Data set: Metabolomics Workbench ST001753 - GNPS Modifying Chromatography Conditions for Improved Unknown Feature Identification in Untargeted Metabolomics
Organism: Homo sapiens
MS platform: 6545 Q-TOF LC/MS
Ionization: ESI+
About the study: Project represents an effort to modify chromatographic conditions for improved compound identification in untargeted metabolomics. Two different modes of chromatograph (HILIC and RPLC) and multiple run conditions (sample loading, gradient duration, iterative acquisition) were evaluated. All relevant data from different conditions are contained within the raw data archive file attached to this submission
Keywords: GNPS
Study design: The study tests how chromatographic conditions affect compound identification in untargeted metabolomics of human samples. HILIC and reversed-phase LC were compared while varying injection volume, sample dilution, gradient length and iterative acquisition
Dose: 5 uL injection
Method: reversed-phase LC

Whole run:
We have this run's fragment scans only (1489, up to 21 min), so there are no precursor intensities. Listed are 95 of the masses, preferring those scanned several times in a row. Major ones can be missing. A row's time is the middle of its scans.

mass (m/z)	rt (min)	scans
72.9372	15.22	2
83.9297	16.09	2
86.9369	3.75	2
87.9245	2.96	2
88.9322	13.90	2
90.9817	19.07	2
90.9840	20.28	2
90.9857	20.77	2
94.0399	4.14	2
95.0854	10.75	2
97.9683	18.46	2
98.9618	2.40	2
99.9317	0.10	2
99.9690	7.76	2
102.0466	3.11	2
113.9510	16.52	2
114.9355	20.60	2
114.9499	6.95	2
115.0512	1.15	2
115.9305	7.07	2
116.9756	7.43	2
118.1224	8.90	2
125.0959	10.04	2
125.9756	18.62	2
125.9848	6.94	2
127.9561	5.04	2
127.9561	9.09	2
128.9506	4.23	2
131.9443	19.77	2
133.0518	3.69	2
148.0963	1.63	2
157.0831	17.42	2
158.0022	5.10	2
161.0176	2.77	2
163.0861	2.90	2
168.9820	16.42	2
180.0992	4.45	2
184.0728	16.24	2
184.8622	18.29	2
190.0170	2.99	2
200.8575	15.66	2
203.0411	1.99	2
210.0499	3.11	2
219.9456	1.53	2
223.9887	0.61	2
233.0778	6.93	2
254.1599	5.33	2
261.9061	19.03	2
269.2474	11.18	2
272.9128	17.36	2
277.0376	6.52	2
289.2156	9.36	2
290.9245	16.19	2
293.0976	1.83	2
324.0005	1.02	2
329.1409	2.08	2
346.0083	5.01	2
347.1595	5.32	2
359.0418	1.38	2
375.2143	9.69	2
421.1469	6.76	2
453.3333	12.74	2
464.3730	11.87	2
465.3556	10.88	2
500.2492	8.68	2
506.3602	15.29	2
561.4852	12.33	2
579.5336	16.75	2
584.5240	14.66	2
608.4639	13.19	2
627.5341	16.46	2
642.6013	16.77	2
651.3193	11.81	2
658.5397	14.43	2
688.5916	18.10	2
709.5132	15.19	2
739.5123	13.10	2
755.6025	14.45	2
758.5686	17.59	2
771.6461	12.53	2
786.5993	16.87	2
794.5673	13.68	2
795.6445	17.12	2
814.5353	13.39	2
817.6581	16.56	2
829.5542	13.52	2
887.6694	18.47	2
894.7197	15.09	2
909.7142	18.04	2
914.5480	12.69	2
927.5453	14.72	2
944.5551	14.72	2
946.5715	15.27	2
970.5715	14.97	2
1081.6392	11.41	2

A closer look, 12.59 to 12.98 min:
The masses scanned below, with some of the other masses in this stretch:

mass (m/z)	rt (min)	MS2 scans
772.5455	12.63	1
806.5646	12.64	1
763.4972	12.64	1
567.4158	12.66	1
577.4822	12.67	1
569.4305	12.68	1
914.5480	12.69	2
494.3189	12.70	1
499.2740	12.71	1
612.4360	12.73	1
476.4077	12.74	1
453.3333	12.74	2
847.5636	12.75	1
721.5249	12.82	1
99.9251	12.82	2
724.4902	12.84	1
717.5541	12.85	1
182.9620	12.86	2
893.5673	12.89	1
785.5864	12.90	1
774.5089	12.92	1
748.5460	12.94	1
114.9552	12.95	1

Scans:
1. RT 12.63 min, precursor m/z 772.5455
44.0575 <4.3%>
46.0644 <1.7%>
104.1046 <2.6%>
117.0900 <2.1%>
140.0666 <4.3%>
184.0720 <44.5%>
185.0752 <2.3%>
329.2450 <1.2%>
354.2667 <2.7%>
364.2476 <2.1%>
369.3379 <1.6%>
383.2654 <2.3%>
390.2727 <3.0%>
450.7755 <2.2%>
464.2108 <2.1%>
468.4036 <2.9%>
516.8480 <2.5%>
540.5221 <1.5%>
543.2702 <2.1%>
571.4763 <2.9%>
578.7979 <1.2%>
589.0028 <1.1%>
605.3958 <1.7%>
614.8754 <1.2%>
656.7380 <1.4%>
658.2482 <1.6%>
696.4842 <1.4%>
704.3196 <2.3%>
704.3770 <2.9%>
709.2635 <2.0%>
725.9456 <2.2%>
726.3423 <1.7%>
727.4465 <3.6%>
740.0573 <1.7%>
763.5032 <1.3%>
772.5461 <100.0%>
Best ion formula, uncertain: C42H79NO9P+.
Peak formulas, by exact mass:
  772.5461: precursor
  468.4036: C28H54NO4+
  364.2476: C21H34NO4+
  184.0720: C5H15NO4P+
  117.0900: C6H13O2+

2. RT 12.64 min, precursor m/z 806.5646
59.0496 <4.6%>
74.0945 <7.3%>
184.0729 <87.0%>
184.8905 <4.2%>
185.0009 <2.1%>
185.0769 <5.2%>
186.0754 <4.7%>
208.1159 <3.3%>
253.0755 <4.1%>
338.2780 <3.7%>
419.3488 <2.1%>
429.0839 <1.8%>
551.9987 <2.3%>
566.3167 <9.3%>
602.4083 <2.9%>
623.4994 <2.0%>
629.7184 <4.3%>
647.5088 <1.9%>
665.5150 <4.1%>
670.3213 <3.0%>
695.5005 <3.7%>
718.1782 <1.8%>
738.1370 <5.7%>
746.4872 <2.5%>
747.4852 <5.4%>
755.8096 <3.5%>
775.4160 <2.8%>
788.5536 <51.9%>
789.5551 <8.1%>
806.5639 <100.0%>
Probably PC 38:6, C46H80NO8P, as [M+H]+.
Peak formulas, by exact mass:
  806.5639: precursor
  788.5536: C46H79NO7P+ (loss of H2O)
  695.5005: C40H72O7P+
  186.0754: C8H12NO4+
  184.0729: C5H15NO4P+
  59.0496: C3H7O+

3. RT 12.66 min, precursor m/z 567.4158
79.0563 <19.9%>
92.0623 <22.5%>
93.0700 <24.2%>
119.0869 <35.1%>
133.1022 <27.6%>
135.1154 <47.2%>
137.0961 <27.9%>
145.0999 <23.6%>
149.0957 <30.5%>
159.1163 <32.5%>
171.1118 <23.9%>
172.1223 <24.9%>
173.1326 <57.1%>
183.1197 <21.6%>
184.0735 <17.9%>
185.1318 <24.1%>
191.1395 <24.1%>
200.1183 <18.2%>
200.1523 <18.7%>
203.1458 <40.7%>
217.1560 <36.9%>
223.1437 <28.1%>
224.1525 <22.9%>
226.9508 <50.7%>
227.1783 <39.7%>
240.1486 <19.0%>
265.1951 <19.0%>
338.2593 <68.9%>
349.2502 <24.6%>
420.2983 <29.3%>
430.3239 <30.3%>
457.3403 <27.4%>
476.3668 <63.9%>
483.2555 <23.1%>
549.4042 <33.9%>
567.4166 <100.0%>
Neutral losses: H2O to 549.4042. By mass alone: 173.1326 C13H17+, 159.1163 C12H15+, 133.1022 C10H13+, 93.0700 C7H9+.

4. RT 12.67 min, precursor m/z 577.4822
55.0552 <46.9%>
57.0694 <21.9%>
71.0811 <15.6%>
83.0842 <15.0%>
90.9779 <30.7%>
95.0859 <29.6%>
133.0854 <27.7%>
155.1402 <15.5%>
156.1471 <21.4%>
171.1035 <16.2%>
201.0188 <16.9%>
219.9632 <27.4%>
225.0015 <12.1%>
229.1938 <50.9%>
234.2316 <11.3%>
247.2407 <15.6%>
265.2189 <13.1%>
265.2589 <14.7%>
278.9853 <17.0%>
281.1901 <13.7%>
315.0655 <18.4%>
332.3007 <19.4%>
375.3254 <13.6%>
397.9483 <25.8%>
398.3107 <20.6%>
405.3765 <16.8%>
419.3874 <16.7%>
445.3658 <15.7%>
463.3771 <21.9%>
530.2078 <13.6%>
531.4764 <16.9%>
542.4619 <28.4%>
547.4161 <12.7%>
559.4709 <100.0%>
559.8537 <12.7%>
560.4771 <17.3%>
Best ion formula, uncertain: C36H65O5+.

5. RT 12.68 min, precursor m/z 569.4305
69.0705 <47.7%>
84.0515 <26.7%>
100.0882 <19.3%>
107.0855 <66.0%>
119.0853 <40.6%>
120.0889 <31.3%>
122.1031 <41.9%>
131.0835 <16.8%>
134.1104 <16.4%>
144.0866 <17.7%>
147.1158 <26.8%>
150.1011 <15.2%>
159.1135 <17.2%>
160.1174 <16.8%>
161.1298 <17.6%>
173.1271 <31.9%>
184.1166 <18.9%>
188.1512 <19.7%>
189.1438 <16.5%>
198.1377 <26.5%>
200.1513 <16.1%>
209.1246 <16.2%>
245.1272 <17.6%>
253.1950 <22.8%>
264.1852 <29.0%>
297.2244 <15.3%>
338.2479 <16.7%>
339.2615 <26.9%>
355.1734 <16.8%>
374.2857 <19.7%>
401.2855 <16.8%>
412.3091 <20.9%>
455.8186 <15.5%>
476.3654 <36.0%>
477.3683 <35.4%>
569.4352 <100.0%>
By mass alone: 119.0853 C9H11+, 107.0855 C8H11+, 69.0705 C5H9+.

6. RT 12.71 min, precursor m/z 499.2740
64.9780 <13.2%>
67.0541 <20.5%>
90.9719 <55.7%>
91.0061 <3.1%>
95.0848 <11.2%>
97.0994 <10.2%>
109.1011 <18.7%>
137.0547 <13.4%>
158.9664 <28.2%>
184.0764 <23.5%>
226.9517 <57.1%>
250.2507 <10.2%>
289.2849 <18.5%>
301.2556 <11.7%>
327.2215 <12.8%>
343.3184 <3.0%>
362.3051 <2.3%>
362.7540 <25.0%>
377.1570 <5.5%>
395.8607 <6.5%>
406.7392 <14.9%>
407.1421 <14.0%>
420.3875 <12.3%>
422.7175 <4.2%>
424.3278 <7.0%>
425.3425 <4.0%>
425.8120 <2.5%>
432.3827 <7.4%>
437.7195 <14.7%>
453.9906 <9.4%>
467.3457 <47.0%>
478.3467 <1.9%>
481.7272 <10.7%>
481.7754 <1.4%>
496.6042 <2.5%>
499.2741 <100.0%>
By mass alone: 109.1011 C8H13+, 67.0541 C5H7+.

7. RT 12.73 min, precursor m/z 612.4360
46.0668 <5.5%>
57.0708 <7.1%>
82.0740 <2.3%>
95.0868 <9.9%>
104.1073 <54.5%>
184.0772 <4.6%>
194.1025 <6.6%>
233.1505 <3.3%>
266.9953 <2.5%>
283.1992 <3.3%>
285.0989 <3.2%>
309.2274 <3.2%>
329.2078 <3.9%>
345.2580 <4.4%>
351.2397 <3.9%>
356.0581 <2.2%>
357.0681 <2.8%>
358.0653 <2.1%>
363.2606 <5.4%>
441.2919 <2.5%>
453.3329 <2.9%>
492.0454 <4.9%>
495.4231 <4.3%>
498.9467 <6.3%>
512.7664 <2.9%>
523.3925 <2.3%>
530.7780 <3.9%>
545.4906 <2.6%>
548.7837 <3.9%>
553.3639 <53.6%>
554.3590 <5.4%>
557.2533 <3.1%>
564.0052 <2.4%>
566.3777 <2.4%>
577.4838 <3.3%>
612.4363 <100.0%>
A weak lead: LPC O-24:2, C32H64NO6P, [M+Na]+. Another ion of the same compound would help confirm this.
Peak formulas, by exact mass:
  612.4363: precursor
  554.3590: C28H54NNaO6P+ (loss of C4H10)
  553.3639: C29H55NaO6P+ (loss of C3H9N)
  453.3329: C23H50O6P+
  233.1505: C13H22NaO2+
  104.1073: C5H14NO+
  57.0708: C4H9+

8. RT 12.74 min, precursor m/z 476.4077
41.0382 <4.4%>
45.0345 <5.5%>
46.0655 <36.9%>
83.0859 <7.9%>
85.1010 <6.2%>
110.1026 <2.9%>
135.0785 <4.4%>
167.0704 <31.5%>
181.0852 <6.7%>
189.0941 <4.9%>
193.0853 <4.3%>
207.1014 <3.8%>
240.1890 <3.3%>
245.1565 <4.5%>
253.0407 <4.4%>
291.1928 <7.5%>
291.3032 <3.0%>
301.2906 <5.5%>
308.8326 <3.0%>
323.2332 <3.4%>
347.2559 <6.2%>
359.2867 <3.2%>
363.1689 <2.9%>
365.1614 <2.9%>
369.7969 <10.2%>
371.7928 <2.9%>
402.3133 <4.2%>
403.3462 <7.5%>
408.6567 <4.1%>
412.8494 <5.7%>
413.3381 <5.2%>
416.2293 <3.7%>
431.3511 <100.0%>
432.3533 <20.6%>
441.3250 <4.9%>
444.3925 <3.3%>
Neutral losses: C2H7N to 431.3511. By mass alone: 85.1010 C6H13+, 83.0859 C6H11+, 46.0655 C2H8N+, 45.0345 C2H5O+. Candidate ion formulas, none certain: C30H54NO3+ 0.42.

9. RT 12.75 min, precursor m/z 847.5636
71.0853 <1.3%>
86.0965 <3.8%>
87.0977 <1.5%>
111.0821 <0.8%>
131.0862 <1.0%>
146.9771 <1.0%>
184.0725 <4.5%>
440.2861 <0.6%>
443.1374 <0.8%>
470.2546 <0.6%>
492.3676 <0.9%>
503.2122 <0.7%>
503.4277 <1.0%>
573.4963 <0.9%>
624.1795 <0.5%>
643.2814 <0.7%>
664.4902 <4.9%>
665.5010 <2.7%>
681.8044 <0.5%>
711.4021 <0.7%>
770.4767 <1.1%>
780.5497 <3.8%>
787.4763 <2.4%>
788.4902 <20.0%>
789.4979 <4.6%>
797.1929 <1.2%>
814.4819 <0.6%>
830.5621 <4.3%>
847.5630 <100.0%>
Neutral losses: C3H9N to 788.4902. By mass alone: 131.0862 C10H11+, 86.0965 C5H12N+, 71.0853 C5H11+.

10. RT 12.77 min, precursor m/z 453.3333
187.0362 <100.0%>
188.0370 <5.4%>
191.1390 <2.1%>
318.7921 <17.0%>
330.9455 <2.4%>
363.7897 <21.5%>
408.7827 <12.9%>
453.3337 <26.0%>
Ion formula C28H46NaO3+; adduct and structure open. Another ion of the same compound would help confirm this.
Peak formulas, by exact mass:
  453.3337: precursor
  187.0362: C9H8NaO3+

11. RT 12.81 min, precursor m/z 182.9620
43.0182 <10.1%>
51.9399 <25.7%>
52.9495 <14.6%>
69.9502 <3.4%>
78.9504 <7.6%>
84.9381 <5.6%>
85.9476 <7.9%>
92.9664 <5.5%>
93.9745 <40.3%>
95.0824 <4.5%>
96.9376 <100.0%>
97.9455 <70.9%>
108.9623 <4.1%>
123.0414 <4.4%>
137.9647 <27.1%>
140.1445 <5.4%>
Likely inorganic or metal-containing ion.

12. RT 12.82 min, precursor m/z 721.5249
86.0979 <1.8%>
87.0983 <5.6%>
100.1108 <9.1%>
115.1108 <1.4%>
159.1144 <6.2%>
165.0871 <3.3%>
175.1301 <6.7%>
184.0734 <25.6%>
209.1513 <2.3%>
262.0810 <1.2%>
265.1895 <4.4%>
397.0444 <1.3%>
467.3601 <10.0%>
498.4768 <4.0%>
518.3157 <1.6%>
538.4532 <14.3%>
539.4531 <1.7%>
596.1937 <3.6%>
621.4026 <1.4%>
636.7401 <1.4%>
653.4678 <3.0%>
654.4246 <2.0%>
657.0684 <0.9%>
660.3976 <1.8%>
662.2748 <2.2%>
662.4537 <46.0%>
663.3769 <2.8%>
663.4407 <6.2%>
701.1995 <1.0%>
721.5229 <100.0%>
Probably SM 34:3;O2, C39H75N2O6P, as [M+Na]+.
Peak formulas, by exact mass:
  721.5229: precursor
  662.4537: C36H66NNaO6P+ (loss of C3H9N)
  209.1513: C11H22NaO2+
  100.1108: C6H14N+

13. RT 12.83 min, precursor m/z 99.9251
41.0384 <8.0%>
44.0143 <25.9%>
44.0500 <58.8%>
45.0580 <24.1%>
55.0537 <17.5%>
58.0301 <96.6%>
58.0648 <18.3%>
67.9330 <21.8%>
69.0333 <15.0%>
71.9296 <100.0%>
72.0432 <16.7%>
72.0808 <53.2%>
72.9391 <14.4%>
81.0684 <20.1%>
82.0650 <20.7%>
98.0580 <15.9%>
Neutral losses: CO to 71.9296.

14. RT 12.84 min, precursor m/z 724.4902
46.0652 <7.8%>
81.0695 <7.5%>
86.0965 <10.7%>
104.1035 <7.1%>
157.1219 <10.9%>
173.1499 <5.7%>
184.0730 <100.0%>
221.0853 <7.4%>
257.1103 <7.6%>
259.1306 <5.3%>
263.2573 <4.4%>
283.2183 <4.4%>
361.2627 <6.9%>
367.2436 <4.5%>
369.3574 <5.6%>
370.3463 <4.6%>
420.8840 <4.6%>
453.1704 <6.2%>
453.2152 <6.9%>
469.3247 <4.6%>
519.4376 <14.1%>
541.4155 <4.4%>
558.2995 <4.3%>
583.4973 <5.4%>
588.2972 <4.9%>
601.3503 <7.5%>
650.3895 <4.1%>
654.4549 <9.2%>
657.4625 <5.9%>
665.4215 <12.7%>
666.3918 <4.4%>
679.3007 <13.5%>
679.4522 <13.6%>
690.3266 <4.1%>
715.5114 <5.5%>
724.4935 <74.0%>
Likely formula C40H70NO8P ([M+H]+, ion C40H71NO8P+). Likely class: Glycerophospholipids.
Peak formulas, by exact mass:
  724.4935: precursor
  679.4522: C38H66NO7P+•
  665.4215: C37H62O8P+ (loss of C3H9N)
  519.4376: C33H59O4+
  469.3247: C23H50O7P+
  370.3463: C26H44N+
  367.2436: C28H31+
  184.0730: C5H15NO4P+
  157.1219: C9H17O2+
  86.0965: C5H12N+
  81.0695: C6H9+
  46.0652: C2H8N+

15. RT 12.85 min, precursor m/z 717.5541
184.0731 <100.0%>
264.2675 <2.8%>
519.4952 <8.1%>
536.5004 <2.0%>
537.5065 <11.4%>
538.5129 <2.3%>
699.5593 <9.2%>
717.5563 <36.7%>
Likely formula C39H77N2O7P ([M+H]+, ion C39H78N2O7P+).
Peak formulas, by exact mass:
  717.5563: precursor
  519.4952: C38H63+
  184.0731: C5H15NO4P+

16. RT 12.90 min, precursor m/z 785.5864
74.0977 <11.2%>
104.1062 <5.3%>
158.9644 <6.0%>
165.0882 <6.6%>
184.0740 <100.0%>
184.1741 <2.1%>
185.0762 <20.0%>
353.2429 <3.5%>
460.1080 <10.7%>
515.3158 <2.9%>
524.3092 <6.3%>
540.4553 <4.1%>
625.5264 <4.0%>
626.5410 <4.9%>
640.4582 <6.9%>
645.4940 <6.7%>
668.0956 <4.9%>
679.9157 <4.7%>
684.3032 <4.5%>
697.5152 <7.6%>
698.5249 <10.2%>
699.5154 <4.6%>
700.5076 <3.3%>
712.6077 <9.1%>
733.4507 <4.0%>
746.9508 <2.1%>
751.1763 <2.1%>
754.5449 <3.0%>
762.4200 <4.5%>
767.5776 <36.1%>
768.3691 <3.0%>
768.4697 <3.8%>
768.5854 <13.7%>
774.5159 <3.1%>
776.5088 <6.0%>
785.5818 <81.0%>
Neutral losses: H2O to 767.5776. By mass alone: 104.1062 C5H14NO+.

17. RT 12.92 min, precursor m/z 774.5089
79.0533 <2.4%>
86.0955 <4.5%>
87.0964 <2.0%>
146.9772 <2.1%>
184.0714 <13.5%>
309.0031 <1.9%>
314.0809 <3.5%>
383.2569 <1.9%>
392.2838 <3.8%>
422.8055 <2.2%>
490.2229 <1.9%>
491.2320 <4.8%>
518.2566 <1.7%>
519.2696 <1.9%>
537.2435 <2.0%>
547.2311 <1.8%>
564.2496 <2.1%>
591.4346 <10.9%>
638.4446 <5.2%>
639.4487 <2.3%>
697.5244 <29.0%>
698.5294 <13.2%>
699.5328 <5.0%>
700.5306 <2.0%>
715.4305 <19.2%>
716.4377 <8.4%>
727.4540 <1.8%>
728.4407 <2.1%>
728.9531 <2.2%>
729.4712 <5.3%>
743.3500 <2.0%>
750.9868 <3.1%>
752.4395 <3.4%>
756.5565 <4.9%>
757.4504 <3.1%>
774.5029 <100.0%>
Neutral losses: C3H9N to 715.4305. By mass alone: 86.0955 C5H12N+.

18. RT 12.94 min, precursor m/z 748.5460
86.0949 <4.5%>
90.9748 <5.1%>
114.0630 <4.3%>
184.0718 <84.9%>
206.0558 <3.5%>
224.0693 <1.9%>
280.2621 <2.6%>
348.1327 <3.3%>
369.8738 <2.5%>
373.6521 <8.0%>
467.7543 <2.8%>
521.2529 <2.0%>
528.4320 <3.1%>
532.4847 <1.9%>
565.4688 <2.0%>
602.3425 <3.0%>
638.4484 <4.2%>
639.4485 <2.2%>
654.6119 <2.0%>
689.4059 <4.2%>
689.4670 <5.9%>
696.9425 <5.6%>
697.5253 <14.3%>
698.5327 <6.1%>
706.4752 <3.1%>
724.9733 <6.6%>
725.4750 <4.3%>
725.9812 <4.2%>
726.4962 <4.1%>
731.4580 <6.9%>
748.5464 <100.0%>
Candidate ion formulas, none certain: C40H79NO9P+ 0.61; C47H74NO6+ 0.20. Top candidate: [M+H]+ of C40H78NO9P. If C40H79NO9P+: fragments: 698.5327 C36H77NO9P+, 206.0558 C7H13NO4P+, 184.0718 C5H15NO4P+.

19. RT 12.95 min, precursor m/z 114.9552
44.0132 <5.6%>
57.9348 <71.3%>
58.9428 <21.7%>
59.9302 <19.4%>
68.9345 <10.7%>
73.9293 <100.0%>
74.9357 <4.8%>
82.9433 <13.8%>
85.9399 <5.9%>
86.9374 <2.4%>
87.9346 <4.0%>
Likely inorganic or metal-containing ion.

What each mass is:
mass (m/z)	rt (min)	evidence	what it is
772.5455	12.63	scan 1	tentatively C42H79NO9P+
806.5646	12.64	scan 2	likely PC 38:6, C46H80NO8P [M+H]+
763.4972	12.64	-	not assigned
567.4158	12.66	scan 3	not assigned
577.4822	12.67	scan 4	tentatively C36H65O5+
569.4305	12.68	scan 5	not assigned
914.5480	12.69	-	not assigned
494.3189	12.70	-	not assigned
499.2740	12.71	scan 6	not assigned
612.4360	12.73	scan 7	tentatively LPC O-24:2, C32H64NO6P [M+Na]+
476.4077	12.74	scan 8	not assigned
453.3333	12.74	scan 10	probably C28H46NaO3+
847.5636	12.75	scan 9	not assigned
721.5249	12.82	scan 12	likely SM 34:3;O2, C39H75N2O6P [M+Na]+
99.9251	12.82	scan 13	not assigned
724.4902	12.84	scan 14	probably C40H70NO8P [M+H]+
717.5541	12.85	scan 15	probably C39H77N2O7P [M+H]+
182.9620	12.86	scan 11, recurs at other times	probably an inorganic or metal-containing ion (perhaps background, or a peak's tail)
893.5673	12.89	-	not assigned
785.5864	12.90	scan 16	not assigned
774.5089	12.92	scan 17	not assigned
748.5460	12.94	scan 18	not assigned
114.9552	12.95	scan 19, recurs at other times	probably an inorganic or metal-containing ion (perhaps background, or a peak's tail)